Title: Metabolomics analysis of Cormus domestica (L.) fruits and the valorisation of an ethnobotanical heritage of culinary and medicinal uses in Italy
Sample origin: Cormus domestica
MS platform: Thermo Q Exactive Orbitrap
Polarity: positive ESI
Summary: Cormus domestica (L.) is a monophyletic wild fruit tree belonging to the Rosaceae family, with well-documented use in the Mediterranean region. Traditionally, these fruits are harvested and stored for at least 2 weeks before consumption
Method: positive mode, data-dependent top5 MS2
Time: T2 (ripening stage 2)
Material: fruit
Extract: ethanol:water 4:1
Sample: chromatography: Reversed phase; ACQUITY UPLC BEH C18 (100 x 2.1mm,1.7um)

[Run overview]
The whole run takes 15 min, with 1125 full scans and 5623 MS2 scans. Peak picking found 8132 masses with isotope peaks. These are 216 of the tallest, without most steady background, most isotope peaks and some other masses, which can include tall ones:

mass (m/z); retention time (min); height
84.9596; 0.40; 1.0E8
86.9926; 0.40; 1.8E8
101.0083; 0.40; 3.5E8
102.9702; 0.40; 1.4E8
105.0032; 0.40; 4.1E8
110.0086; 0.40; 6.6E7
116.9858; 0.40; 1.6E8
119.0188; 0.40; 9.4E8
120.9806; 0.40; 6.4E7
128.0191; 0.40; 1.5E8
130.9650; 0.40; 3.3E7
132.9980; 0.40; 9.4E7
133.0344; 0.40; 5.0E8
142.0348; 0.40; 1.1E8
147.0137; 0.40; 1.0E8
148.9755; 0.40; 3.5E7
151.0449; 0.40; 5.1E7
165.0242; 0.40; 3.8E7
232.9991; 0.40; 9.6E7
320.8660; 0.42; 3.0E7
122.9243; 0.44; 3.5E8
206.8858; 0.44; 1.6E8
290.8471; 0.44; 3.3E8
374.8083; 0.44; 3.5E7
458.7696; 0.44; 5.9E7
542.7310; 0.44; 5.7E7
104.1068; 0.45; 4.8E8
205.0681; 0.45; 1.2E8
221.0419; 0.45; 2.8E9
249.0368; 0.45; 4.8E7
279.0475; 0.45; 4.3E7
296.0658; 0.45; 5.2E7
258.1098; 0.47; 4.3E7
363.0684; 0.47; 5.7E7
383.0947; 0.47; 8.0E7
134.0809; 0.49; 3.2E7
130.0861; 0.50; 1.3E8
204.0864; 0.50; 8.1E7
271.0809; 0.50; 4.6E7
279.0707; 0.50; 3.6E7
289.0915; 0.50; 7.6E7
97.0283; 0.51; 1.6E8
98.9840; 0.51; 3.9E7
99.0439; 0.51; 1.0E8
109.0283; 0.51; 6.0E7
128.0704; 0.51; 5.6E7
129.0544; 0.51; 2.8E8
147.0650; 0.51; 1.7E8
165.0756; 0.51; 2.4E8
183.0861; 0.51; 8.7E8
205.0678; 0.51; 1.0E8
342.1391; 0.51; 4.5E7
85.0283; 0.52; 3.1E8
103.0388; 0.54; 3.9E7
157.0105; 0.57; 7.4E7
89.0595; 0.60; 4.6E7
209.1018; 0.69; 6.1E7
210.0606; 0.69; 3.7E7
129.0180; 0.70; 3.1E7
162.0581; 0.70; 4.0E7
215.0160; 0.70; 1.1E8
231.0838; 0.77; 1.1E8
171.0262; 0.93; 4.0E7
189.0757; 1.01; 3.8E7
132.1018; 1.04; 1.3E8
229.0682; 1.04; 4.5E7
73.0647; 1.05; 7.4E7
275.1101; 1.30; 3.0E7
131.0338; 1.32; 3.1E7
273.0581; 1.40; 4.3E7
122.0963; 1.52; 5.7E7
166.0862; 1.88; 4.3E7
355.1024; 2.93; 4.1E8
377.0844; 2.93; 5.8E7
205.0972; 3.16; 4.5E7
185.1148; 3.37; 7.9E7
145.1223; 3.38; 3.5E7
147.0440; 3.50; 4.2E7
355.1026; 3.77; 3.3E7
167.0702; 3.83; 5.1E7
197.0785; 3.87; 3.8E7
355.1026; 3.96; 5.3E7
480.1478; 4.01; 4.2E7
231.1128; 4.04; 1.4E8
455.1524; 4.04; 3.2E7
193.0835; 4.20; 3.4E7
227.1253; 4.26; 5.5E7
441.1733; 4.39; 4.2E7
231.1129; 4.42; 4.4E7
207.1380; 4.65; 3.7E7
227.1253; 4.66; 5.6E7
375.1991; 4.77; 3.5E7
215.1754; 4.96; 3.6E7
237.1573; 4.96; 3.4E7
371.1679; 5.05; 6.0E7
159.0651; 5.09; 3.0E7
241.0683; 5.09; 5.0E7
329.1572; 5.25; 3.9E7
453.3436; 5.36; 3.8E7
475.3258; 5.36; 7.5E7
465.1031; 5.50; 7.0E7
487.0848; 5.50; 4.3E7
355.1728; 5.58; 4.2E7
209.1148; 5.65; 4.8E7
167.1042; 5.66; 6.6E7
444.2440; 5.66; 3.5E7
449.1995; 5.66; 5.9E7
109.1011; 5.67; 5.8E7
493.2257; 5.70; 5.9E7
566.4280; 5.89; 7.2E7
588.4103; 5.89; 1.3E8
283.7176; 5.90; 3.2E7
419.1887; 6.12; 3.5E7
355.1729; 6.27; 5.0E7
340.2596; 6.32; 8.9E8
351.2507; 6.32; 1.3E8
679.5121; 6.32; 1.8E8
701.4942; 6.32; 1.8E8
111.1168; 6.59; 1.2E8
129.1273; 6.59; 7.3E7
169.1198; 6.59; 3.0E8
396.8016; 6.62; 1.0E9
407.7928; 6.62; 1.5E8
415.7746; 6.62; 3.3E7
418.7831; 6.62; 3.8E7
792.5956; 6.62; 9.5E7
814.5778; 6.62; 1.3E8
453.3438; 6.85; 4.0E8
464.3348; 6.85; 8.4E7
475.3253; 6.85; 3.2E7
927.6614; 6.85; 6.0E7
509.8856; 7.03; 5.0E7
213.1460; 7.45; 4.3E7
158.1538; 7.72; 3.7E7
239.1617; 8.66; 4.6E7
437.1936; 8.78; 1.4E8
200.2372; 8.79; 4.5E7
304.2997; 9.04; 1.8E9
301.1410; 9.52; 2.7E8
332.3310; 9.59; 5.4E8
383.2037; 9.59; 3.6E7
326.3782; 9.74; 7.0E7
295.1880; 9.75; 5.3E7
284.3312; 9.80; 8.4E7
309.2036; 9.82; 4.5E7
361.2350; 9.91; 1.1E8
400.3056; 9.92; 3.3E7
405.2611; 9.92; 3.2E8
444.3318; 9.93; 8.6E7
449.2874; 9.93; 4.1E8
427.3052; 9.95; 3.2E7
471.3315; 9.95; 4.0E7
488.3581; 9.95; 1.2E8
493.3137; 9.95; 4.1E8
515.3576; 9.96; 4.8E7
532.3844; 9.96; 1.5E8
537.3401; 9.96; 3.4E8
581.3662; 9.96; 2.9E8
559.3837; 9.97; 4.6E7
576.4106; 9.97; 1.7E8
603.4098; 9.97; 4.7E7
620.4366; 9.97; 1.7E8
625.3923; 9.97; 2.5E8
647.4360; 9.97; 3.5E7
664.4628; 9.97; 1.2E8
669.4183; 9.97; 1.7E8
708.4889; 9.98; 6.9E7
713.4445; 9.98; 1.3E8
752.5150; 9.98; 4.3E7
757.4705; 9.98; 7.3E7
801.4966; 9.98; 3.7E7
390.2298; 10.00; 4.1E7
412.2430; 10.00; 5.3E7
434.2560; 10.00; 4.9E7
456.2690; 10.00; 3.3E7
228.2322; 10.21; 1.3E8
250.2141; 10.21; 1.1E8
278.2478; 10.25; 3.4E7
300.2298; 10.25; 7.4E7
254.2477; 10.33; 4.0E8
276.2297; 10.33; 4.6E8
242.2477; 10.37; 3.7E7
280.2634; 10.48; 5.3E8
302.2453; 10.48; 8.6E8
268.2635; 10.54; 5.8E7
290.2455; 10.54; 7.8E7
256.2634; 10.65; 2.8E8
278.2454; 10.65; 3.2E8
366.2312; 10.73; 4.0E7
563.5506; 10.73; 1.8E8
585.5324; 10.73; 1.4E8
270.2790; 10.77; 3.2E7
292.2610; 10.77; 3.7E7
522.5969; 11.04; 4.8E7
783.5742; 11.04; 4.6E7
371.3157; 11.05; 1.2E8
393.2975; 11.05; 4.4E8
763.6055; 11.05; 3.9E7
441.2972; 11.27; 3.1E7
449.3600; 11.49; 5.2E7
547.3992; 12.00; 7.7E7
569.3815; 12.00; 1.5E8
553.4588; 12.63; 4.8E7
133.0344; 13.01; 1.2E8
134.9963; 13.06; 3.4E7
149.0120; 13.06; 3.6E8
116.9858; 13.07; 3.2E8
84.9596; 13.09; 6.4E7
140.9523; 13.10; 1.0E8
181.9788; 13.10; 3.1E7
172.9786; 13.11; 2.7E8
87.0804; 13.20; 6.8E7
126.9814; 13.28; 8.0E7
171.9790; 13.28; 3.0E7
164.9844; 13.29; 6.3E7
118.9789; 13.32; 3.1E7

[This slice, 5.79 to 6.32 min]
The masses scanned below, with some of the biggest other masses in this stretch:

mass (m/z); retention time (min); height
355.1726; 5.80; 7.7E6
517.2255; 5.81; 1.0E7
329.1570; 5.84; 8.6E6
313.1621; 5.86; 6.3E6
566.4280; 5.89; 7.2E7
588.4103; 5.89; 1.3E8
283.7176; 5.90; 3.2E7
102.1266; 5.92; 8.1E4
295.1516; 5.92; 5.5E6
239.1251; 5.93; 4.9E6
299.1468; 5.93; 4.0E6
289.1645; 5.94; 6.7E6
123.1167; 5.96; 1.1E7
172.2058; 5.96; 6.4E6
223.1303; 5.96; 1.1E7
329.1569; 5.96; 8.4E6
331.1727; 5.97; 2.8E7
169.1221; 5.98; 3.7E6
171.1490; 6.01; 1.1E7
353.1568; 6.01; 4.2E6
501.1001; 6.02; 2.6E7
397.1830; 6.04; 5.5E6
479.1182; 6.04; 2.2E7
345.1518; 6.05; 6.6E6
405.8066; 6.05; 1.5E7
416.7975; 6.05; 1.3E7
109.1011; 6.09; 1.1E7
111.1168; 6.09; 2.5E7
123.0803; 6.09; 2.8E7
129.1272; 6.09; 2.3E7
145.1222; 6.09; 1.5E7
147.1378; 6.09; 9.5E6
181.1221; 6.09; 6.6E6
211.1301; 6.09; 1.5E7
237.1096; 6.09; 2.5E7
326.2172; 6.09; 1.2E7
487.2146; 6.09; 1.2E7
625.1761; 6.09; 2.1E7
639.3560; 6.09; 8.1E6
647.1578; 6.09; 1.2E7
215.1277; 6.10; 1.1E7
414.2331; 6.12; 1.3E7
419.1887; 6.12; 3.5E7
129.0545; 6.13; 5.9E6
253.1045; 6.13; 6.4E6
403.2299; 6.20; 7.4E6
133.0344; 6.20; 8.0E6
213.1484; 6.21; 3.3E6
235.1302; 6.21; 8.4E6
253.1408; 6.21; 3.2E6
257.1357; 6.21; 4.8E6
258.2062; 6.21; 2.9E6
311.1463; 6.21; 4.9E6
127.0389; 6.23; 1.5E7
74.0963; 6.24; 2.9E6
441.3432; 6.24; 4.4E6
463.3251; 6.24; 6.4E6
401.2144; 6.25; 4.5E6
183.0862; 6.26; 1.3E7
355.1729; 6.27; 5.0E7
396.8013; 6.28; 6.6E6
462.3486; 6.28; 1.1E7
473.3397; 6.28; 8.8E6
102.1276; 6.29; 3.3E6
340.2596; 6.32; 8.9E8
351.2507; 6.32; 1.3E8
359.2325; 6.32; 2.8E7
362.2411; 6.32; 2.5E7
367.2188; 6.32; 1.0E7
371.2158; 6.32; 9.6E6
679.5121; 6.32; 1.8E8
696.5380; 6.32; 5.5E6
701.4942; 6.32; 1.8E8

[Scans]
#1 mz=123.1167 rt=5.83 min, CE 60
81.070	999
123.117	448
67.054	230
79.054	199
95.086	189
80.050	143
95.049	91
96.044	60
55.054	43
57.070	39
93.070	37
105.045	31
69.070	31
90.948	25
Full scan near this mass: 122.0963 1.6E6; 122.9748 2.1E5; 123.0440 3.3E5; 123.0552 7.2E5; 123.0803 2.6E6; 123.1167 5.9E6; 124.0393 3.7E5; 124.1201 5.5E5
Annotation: Composition C9H15+; not identified further. Estimated probability 1.00.
Peak assignments: m/z 123.117 C9H15+ precursor; m/z 95.086 C7H11+ loss of C2H4; m/z 81.070 C6H9+ loss of C3H6; m/z 79.054 C6H7+ loss of C3H8; m/z 67.054 C5H7+ loss of C4H8; m/z 55.054 C4H7+ loss of C5H8

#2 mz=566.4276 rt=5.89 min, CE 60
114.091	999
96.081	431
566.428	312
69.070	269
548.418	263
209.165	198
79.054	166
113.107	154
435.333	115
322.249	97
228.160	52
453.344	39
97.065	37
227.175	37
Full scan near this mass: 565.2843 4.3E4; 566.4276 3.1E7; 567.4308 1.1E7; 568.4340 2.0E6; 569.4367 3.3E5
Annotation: Ion formula probably C30H56N5O5+. Estimated probability 0.59. Class: Lactams.
Peak assignments: m/z 566.428 C30H56N5O5+ precursor; m/z 548.418 C30H54N5O4+ loss of H2O; m/z 435.333 C24H43N4O3+; m/z 322.249 C18H32N3O2+; m/z 228.160 C12H22NO3+; m/z 209.165 C12H21N2O+; m/z 114.091 C6H12NO+; m/z 113.107 C6H13N2+; m/z 96.081 C6H10N+; m/z 79.054 C6H7+; m/z 69.070 C5H9+

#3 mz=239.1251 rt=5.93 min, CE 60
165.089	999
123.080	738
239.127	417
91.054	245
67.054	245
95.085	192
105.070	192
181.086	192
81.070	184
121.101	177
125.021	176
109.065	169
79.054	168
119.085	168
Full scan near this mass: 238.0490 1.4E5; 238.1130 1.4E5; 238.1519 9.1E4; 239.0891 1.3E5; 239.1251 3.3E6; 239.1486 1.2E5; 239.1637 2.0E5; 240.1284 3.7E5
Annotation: Composition C11H20NaO4+; not identified further. Another ion of the same compound would help confirm this. Estimated probability 0.96.
Peak assignments: m/z 239.127 C11H20NaO4+ precursor; m/z 165.089 C8H14NaO2+ loss of C3H6O2; m/z 125.021 C4H6NaO3+; m/z 123.080 C8H11O+; m/z 121.101 C9H13+; m/z 119.085 C9H11+; m/z 109.065 C7H9O+; m/z 105.070 C8H9+; m/z 95.085 C7H11+; m/z 91.054 C7H7+; m/z 81.070 C6H9+; m/z 79.054 C6H7+; m/z 67.054 C5H7+

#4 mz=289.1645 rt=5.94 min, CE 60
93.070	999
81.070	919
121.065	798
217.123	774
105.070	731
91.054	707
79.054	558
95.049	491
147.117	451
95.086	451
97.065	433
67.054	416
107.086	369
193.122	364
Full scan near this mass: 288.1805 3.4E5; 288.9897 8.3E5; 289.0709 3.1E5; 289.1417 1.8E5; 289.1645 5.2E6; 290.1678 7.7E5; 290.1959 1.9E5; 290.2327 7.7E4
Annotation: Ion C14H25O6+, likely [M+H]+ of C14H24O6; structure open. Estimated probability 0.94.
Peak assignments: m/z 217.123 C14H17O2+; m/z 193.122 C12H17O2+; m/z 147.117 C11H15+; m/z 121.065 C8H9O+; m/z 107.086 C8H11+; m/z 105.070 C8H9+; m/z 97.065 C6H9O+; m/z 95.086 C7H11+; m/z 95.049 C6H7O+; m/z 93.070 C7H9+; m/z 91.054 C7H7+; m/z 81.070 C6H9+; m/z 79.054 C6H7+; m/z 67.054 C5H7+
Candidates for C14H24O6 [M+H]+, with the chance of each: 3,10-dihydroxy-4,9-dimethyldodec-6-enedioic acid, CC(CC=CCC(C)C(O)CC(=O)O)C(O)CC(=O)O, p=0.30; other, p=0.70

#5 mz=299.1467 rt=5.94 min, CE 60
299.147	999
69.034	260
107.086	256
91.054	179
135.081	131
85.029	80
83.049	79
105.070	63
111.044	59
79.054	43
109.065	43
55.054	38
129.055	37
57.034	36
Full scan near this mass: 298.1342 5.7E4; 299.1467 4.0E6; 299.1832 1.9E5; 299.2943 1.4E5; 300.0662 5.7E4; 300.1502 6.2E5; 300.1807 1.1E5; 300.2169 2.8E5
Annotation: Fragments with one fitting formula: 135.081 C9H11O+, 129.055 C6H9O3+, 109.065 C7H9O+, 107.086 C8H11+, 105.070 C8H9+, 91.054 C7H7+, 85.029 C4H5O2+, 83.049 C5H7O+, 79.054 C6H7+, 69.034 C4H5O+, 57.034 C3H5O+, 55.054 C4H7+. No confident formula. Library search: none.

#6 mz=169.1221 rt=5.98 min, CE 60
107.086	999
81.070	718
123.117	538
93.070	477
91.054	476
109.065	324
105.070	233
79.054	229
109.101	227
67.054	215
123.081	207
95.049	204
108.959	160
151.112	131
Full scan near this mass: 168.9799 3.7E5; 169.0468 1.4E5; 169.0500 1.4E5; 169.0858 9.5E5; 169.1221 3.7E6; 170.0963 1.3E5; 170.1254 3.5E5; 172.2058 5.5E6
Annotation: Composition C10H17O2+; not identified further. Estimated probability 1.00.
Peak assignments: m/z 151.112 C10H15O+ loss of H2O; m/z 123.117 C9H15+ loss of CH2O2; m/z 123.081 C8H11O+ loss of C2H6O; m/z 109.101 C8H13+ loss of C2H4O2; m/z 109.065 C7H9O+ loss of C3H8O; m/z 107.086 C8H11+ loss of C2H6O2; m/z 105.070 C8H9+; m/z 95.049 C6H7O+ loss of C4H10O; m/z 93.070 C7H9+ loss of C3H8O2; m/z 91.054 C7H7+; m/z 81.070 C6H9+ loss of C4H8O2; m/z 79.054 C6H7+ loss of C4H10O2; m/z 67.054 C5H7+

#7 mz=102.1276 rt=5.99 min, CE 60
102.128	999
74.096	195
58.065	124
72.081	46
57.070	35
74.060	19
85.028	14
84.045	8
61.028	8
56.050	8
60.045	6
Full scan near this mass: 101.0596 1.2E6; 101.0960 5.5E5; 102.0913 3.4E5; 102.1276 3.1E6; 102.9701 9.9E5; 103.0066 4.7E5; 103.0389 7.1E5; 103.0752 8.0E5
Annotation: Ion C6H16N+, likely [M+H]+ of C6H15N; structure open. Estimated probability 0.89. Class: Organonitrogen compounds.
Peak assignments: m/z 102.128 C6H16N+ precursor; m/z 74.096 C4H12N+ loss of C2H4; m/z 72.081 C4H10N+ loss of C2H6; m/z 58.065 C3H8N+ loss of C3H8; m/z 57.070 C4H9+ loss of C2H7N
Candidates for C6H15N [M+H]+, with the chance of each: Triethylamine, CCN(CC)CC, p=0.56; other, p=0.44

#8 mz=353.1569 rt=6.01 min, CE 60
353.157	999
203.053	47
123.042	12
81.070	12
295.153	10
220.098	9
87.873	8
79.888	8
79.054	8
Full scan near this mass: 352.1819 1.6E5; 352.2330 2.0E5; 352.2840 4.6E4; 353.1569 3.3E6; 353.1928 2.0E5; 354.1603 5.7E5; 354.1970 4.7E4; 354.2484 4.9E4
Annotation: Composition C16H26NaO7+; not identified further. Estimated probability 0.94.
Peak assignments: m/z 353.157 C16H26NaO7+ precursor; m/z 295.153 C14H24NaO5+ loss of C2H2O2; m/z 203.053 C6H12NaO6+; m/z 123.042 C5H8NaO2+; m/z 81.070 C6H9+; m/z 79.054 C6H7+
Candidates for C16H26O7 [M+Na]+, with the chance of each: CC(C)C12CC1C(C)(OC1OC(CO)C(O)C(O)C1O)CC2=O, p=0.16; 6-Hydroxyfenchone glucoside, CC1(C)C(=O)C2(C)CC1CC2OC1OC(CO)C(O)C(O)C1O, p=0.08; Iridodial glucoside, CC1=COC(OC2OC(CO)C(O)C(O)C2O)C2C(C)CCC12, p=0.06; other, p=0.70

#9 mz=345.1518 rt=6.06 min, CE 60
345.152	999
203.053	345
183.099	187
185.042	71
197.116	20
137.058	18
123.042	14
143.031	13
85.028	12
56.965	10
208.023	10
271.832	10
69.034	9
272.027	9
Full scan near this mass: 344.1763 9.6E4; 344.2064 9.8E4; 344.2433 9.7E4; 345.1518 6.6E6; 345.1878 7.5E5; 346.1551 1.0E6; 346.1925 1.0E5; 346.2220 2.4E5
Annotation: Ion C14H26NaO8+, likely [M+Na]+ of C14H26O8; structure open. Estimated probability 0.97.
Peak assignments: m/z 345.152 C14H26NaO8+ precursor; m/z 203.053 C6H12NaO6+; m/z 197.116 C9H18NaO3+; m/z 185.042 C6H10NaO5+; m/z 183.099 C8H16NaO3+; m/z 137.058 C6H10NaO2+; m/z 123.042 C5H8NaO2+
Candidates for C14H26O8 [M+Na]+, with the chance of each: CCCCCC(CC(=O)O)OC1OC(CO)C(O)C(O)C1O, p=0.14; other, p=0.86

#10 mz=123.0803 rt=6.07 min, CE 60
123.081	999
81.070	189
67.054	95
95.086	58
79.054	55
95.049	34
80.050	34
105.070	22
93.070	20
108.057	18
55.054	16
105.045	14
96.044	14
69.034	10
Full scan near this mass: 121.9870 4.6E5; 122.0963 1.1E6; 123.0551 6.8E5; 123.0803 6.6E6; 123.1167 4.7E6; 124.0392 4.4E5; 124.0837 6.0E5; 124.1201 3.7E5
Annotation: Composition C8H11O+; not identified further. Estimated probability 1.00.
Peak assignments: m/z 123.081 C8H11O+ precursor; m/z 105.070 C8H9+ loss of H2O; m/z 95.086 C7H11+ loss of CO; m/z 95.049 C6H7O+ loss of C2H4; m/z 93.070 C7H9+ loss of CH2O; m/z 81.070 C6H9+ loss of C2H2O; m/z 79.054 C6H7+ loss of C2H4O; m/z 69.034 C4H5O+ loss of C4H6; m/z 67.054 C5H7+ loss of C3H4O; m/z 55.054 C4H7+ loss of C4H4O

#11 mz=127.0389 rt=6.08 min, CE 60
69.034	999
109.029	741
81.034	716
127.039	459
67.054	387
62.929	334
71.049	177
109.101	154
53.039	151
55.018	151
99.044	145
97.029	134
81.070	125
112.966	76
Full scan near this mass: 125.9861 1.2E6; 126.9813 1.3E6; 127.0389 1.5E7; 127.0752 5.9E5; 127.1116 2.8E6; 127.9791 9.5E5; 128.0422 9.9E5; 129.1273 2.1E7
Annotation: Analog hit: 3,4-dihydroxyphenylglycol | OCC(O)c1ccc(O)c(O)c1 | [M+H-H2O]+ | delta -26.0157 | -C2H2. That gives C6H7O3+. The link is tentative.
Peak assignments: m/z 127.039 C6H7O3+ precursor; m/z 109.029 C6H5O2+ loss of H2O; m/z 99.044 C5H7O2+ loss of CO; m/z 97.029 C5H5O2+ loss of CH2O; m/z 81.034 C5H5O+ loss of CH2O2; m/z 71.049 C4H7O+ loss of C2O2; m/z 69.034 C4H5O+ loss of C2H2O2; m/z 53.039 C4H5+ loss of C2H2O3

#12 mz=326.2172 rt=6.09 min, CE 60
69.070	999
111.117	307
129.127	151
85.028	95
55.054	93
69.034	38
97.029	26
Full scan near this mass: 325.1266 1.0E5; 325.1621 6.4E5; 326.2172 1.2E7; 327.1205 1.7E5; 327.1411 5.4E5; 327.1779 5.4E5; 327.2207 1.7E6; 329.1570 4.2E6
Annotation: Ion C14H32NO7+, likely [M+NH4]+ of C14H28O7; structure open. Estimated probability 0.98. Class: Fatty Acyls.
Peak assignments: m/z 129.127 C8H17O+; m/z 111.117 C8H15+; m/z 85.028 C4H5O2+; m/z 69.070 C5H9+; m/z 55.054 C4H7+

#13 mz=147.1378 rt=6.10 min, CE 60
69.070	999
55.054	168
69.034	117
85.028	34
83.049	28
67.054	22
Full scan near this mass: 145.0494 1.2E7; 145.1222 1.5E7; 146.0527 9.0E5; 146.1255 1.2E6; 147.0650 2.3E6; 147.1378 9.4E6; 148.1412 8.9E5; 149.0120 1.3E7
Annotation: Ion C8H19O2+, likely [M+H]+ of C8H18O2; structure open. Estimated probability 0.99.
Peak assignments: m/z 69.070 C5H9+; m/z 55.054 C4H7+
Candidates for C8H18O2 [M+H]+, with the chance of each: 1,8-Octanediol, OCCCCCCCCO, p=0.14; Etohexadiol, CCCC(O)C(CC)CO, p=0.05; octane-1,7-diol, CC(O)CCCCCCO, p=0.04; other, p=0.77

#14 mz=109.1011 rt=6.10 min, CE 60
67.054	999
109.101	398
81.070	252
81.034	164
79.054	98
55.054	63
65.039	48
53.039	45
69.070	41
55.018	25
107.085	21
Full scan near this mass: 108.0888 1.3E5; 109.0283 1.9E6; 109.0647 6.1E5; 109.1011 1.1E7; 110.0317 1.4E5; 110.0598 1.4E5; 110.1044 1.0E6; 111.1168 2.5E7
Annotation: Composition C8H13+; not identified further. Estimated probability 1.00.
Peak assignments: m/z 109.101 C8H13+ precursor; m/z 81.070 C6H9+ loss of C2H4; m/z 79.054 C6H7+ loss of C2H6; m/z 69.070 C5H9+ loss of C3H4; m/z 67.054 C5H7+ loss of C3H6; m/z 65.039 C5H5+ loss of C3H8; m/z 55.054 C4H7+ loss of C4H6; m/z 53.039 C4H5+ loss of C4H8

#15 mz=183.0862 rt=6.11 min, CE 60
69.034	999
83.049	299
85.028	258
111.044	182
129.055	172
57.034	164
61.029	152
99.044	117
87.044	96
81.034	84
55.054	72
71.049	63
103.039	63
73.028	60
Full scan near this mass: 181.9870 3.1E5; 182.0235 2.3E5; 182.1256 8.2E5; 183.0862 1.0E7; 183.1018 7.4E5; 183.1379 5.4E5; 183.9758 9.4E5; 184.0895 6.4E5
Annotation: Tentative: Mannitol (C6H14O6, [M+H]+), OCC(O)C(O)C(O)C(O)CO, or a close isomer.
Peak assignments: m/z 129.055 C6H9O3+ loss of 3 H2O; m/z 111.044 C6H7O2+; m/z 103.039 C4H7O3+; m/z 99.044 C5H7O2+; m/z 87.044 C4H7O2+; m/z 85.028 C4H5O2+; m/z 83.049 C5H7O+; m/z 81.034 C5H5O+; m/z 73.028 C3H5O2+; m/z 71.049 C4H7O+; m/z 69.034 C4H5O+; m/z 61.029 C2H5O2+; m/z 57.034 C3H5O+; m/z 55.054 C4H7+

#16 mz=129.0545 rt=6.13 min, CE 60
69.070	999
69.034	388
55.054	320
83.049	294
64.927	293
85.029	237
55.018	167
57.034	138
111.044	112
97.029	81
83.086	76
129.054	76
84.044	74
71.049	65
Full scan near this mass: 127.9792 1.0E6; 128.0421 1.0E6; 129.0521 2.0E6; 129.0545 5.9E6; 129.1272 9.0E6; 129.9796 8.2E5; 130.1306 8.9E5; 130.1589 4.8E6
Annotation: Composition C6H9O3+; not identified further. Estimated probability 1.00.
Peak assignments: m/z 129.054 C6H9O3+ precursor; m/z 111.044 C6H7O2+ loss of H2O; m/z 97.029 C5H5O2+ loss of CH4O; m/z 85.029 C4H5O2+ loss of C2H4O; m/z 83.049 C5H7O+ loss of CH2O2; m/z 71.049 C4H7O+ loss of C2H2O2; m/z 69.034 C4H5O+ loss of C2H4O2; m/z 57.034 C3H5O+ loss of C3H4O2; m/z 55.054 C4H7+ loss of C2H2O3; m/z 55.018 C3H3O+ loss of C3H6O2

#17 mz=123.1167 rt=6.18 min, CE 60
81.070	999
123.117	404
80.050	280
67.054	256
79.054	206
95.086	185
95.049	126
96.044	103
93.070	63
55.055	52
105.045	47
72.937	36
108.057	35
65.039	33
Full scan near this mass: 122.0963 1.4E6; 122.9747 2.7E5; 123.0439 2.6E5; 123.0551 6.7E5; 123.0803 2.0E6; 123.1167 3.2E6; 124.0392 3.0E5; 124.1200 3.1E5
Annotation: Composition C9H15+; not identified further. Estimated probability 1.00.
Peak assignments: m/z 123.117 C9H15+ precursor; m/z 95.086 C7H11+ loss of C2H4; m/z 93.070 C7H9+ loss of C2H6; m/z 81.070 C6H9+ loss of C3H6; m/z 79.054 C6H7+ loss of C3H8; m/z 67.054 C5H7+ loss of C4H8; m/z 55.055 C4H7+ loss of C5H8

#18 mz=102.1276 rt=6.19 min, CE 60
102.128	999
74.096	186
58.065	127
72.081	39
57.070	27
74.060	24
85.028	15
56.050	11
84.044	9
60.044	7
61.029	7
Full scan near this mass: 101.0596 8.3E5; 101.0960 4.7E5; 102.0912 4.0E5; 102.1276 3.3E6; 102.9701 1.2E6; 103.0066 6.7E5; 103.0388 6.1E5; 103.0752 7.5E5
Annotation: Ion C6H16N+, likely [M+H]+ of C6H15N; structure open. Estimated probability 0.90. Class: Organonitrogen compounds.
Peak assignments: m/z 102.128 C6H16N+ precursor; m/z 74.096 C4H12N+ loss of C2H4; m/z 72.081 C4H10N+ loss of C2H6; m/z 58.065 C3H8N+ loss of C3H8; m/z 57.070 C4H9+ loss of C2H7N
Candidates for C6H15N [M+H]+, with the chance of each: Triethylamine, CCN(CC)CC, p=0.56; other, p=0.44

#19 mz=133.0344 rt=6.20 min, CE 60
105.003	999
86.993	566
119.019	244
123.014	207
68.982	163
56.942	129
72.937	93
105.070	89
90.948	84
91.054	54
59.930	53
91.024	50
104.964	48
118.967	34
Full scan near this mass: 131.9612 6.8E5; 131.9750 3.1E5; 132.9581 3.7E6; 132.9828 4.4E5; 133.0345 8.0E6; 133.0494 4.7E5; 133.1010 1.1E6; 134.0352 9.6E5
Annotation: Likely magnesium adduct ion: MgC3H9O4+. Estimated probability 0.97.

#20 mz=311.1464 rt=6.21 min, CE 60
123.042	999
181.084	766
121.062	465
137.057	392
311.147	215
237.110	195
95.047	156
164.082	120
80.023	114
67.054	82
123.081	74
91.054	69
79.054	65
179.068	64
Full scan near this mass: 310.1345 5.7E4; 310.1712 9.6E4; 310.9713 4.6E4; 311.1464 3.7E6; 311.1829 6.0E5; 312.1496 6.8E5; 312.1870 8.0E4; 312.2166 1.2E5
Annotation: Ion C14H24NaO6+, likely [M+Na]+ of C14H24O6; structure open. A better scan would help confirm this. Estimated probability 0.72.
Peak assignments: m/z 311.147 C14H24NaO6+ precursor; m/z 237.110 C11H18NaO4+ loss of C3H6O2; m/z 181.084 C8H14NaO3+; m/z 179.068 C8H12NaO3+; m/z 137.057 C6H10NaO2+; m/z 123.081 C8H11O+; m/z 123.042 C5H8NaO2+; m/z 121.062 C6H10NaO+; m/z 95.047 C4H8NaO+; m/z 91.054 C7H7+; m/z 79.054 C6H7+; m/z 67.054 C5H7+

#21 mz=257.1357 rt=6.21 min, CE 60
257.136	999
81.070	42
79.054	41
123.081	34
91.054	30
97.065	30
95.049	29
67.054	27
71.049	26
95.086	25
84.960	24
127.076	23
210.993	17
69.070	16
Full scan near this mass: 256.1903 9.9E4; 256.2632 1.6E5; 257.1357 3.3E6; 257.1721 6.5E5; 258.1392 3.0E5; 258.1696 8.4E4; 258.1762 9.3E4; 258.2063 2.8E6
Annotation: Ion formula probably C11H22NaO5+. Estimated probability 0.72.
Peak assignments: m/z 257.136 C11H22NaO5+ precursor; m/z 127.076 C7H11O2+; m/z 123.081 C8H11O+; m/z 97.065 C6H9O+; m/z 95.086 C7H11+; m/z 95.049 C6H7O+; m/z 91.054 C7H7+; m/z 81.070 C6H9+; m/z 79.054 C6H7+; m/z 71.049 C4H7O+; m/z 69.070 C5H9+; m/z 67.054 C5H7+

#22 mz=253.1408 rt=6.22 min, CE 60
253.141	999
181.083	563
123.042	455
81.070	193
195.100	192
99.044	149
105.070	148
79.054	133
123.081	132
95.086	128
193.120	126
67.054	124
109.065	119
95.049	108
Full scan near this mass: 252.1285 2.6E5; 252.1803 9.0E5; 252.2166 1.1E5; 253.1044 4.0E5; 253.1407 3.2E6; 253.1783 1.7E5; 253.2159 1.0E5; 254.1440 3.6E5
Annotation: Ion formula probably C12H22NaO4+. Estimated probability 0.54.
Peak assignments: m/z 253.141 C12H22NaO4+ precursor; m/z 195.100 C9H16NaO3+ loss of C3H6O; m/z 193.120 C10H18NaO2+ loss of C2H4O2; m/z 181.083 C8H14NaO3+ loss of C4H8O; m/z 123.081 C8H11O+; m/z 123.042 C5H8NaO2+; m/z 109.065 C7H9O+; m/z 105.070 C8H9+; m/z 99.044 C5H7O2+; m/z 95.086 C7H11+; m/z 95.049 C6H7O+; m/z 81.070 C6H9+; m/z 79.054 C6H7+; m/z 67.054 C5H7+

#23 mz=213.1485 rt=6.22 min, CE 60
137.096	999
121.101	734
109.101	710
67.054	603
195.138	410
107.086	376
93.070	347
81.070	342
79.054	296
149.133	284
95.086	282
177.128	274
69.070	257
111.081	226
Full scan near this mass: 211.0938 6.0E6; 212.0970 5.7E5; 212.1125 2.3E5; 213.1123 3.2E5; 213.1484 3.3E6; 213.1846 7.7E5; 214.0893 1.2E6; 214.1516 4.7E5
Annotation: Composition C12H21O3+; not identified further. Estimated probability 1.00.
Peak assignments: m/z 195.138 C12H19O2+ loss of H2O; m/z 177.128 C12H17O+ loss of 2 H2O; m/z 149.133 C11H17+ loss of CH2O2 + H2O; m/z 137.096 C9H13O+ loss of C3H8O2; m/z 121.101 C9H13+ loss of C3H8O3; m/z 111.081 C7H11O+; m/z 109.101 C8H13+; m/z 107.086 C8H11+; m/z 95.086 C7H11+; m/z 93.070 C7H9+; m/z 81.070 C6H9+; m/z 79.054 C6H7+; m/z 69.070 C5H9+; m/z 67.054 C5H7+

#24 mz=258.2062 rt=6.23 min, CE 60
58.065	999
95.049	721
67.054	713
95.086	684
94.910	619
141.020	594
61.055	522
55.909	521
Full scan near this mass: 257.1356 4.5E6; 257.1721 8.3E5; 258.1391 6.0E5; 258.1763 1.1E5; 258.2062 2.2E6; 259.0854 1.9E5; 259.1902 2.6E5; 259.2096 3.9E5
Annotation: Ion formula probably C14H28NO3+. Estimated probability 0.71.
Peak assignments: m/z 95.086 C7H11+; m/z 95.049 C6H7O+; m/z 67.054 C5H7+; m/z 58.065 C3H8N+

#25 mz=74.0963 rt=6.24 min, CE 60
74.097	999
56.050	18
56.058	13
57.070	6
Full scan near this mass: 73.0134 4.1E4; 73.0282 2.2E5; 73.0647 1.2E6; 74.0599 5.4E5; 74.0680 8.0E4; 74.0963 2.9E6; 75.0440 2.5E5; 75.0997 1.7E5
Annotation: Composition C4H12N+; not identified further.

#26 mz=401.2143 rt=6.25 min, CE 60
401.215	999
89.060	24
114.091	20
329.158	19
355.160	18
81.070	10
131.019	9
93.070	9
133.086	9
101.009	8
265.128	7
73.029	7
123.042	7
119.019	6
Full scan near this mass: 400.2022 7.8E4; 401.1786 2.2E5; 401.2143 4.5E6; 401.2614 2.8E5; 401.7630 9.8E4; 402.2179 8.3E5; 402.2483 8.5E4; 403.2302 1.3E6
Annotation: Ion formula probably C18H34NaO8+. The call may need more than this one scan. Estimated probability 0.66.
Peak assignments: m/z 401.215 C18H34NaO8+ precursor; m/z 329.158 C14H26NaO7+ loss of C4H8O; m/z 265.128 C11H21O7+; m/z 133.086 C6H13O3+; m/z 123.042 C5H8NaO2+; m/z 93.070 C7H9+; m/z 89.060 C4H9O2+; m/z 81.070 C6H9+; m/z 73.029 C3H5O2+

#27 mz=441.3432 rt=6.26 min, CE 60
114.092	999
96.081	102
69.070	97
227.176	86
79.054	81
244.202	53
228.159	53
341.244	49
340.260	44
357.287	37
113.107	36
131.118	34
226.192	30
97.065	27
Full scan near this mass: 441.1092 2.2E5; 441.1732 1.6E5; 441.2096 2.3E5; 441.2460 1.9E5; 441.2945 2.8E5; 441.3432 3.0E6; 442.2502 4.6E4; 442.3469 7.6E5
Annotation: Ion formula probably C23H45N4O4+. Estimated probability 0.68.
Peak assignments: m/z 341.244 C18H33N2O4+; m/z 340.260 C18H34N3O3+; m/z 244.202 C12H26N3O2+; m/z 228.159 C12H22NO3+; m/z 227.176 C12H23N2O2+; m/z 114.092 C6H12NO+; m/z 96.081 C6H10N+; m/z 79.054 C6H7+; m/z 69.070 C5H9+

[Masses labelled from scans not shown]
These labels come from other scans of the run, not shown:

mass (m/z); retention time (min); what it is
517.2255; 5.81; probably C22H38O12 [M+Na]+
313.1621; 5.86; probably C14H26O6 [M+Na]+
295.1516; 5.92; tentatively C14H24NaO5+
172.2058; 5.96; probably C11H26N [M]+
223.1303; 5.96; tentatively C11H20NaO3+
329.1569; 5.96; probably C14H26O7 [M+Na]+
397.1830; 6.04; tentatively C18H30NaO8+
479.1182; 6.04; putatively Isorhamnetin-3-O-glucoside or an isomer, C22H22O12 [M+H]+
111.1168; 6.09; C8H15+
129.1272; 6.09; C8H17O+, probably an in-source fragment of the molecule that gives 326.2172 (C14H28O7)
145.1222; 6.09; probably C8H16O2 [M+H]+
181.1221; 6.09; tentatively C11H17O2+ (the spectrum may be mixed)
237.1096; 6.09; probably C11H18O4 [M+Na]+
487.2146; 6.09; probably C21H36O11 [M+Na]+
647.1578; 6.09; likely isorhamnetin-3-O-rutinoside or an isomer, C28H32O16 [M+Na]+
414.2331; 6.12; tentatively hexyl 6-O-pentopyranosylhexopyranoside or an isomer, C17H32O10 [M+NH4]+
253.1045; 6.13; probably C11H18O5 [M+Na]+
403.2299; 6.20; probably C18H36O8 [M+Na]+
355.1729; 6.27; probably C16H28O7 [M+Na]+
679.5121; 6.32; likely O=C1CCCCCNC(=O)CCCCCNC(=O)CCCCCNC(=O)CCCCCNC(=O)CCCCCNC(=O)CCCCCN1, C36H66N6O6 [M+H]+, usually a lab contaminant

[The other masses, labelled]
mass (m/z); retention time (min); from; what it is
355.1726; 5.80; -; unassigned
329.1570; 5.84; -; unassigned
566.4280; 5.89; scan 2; tentatively C30H56N5O5+
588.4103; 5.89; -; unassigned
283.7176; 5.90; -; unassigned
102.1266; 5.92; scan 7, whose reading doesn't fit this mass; unassigned
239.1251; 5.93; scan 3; probably C11H20NaO4+
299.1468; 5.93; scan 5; unassigned
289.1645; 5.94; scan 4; probably C14H24O6 [M+H]+
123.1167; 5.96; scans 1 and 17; C9H15+
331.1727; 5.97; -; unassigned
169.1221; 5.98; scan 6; C10H17O2+
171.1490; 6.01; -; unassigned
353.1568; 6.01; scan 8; C16H26NaO7+
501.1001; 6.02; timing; probably [M+Na]+ of the molecule that gives 479.1182 (putatively Isorhamnetin-3-O-glucoside or an isomer)
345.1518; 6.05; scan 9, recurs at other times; probably C14H26O8 [M+Na]+ (perhaps background, or a peak's tail)
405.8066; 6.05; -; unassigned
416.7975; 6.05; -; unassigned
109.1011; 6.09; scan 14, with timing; probably [M+H-2H2O]+ of the molecule that gives 145.1222 (C8H16O2)
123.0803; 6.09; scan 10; C8H11O+
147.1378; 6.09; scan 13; probably C8H18O2 [M+H]+
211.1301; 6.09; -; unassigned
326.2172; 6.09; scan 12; probably C14H28O7 [M+NH4]+
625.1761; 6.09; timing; probably [M+H]+ of the molecule that gives 647.1578 (likely isorhamnetin-3-O-rutinoside or an isomer)
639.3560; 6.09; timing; probably [2M+Na]+ of the molecule that gives 326.2172 (C14H28O7)
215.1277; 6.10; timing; probably [M+H]+ of the molecule that gives 237.1096 (C11H18O4)
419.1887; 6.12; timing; probably [M+Na]+ of the molecule that gives 414.2331 (tentatively hexyl 6-O-pentopyranosylhexopyranoside or an isomer)
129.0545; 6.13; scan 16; C6H9O3+
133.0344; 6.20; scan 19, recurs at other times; probably a magnesium adduct ion (perhaps background, or a peak's tail)
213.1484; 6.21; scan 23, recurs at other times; C12H21O3+ (perhaps background, or a peak's tail)
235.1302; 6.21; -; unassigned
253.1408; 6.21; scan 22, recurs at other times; tentatively C12H22NaO4+ (perhaps background, or a peak's tail)
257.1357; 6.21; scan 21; tentatively C11H22NaO5+
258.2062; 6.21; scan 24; tentatively C14H28NO3+
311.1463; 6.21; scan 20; probably C14H24O6 [M+Na]+
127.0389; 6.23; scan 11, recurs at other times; C6H7O3+ (perhaps background, or a peak's tail)
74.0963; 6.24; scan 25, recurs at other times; probably C4H12N+ (perhaps background, or a peak's tail)
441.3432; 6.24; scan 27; tentatively C23H45N4O4+
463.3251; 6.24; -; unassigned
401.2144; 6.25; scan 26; tentatively C18H34NaO8+
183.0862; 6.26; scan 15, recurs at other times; tentatively Mannitol or an isomer, C6H14O6 [M+H]+ (perhaps background, or a peak's tail)
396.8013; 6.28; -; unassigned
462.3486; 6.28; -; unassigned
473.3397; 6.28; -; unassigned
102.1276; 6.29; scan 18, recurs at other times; probably C6H15N [M+H]+ (perhaps background, or a peak's tail)
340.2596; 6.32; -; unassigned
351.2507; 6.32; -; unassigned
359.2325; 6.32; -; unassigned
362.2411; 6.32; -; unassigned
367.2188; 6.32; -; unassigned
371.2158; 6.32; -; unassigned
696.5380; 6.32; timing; probably [M+NH4]+ of the molecule that gives 679.5121 (C36H66N6O6), usually a lab contaminant
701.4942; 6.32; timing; probably [M+Na]+ of the molecule that gives 679.5121 (C36H66N6O6), usually a lab contaminant

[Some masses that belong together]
- At 6.04 min, 2 masses probably come from one molecule, putatively Isorhamnetin-3-O-glucoside or an isomer (C22H22O12): 479.1182 [M+H]+ and 501.1001 [M+Na]+.
- At 6.09 min, 2 masses probably come from one molecule, likely isorhamnetin-3-O-rutinoside or an isomer (C28H32O16): 647.1578 [M+Na]+ and 625.1761 [M+H]+.
- At 6.09 min, 3 masses probably come from one molecule, C14H28O7: 326.2172 [M+NH4]+, 639.3560 [2M+Na]+ and 129.1272 fragment.
- At 6.09 min, 2 masses probably come from one molecule, C11H18O4: 237.1096 [M+Na]+ and 215.1277 [M+H]+.
- At 6.09 min, 2 masses probably come from one molecule, C8H16O2: 145.1222 [M+H]+ and 109.1011 [M+H-2H2O]+.
- At 6.12 min, 2 masses probably come from one molecule, tentatively hexyl 6-O-pentopyranosylhexopyranoside or an isomer (C17H32O10): 414.2331 [M+NH4]+ and 419.1887 [M+Na]+.
- At 6.32 min, 3 masses probably come from one molecule, likely O=C1CCCCCNC(=O)CCCCCNC(=O)CCCCCNC(=O)CCCCCNC(=O)CCCCCNC(=O)CCCCCN1 (C36H66N6O6), usually a lab contaminant: 679.5121 [M+H]+, 701.4942 [M+Na]+ and 696.5380 [M+NH4]+.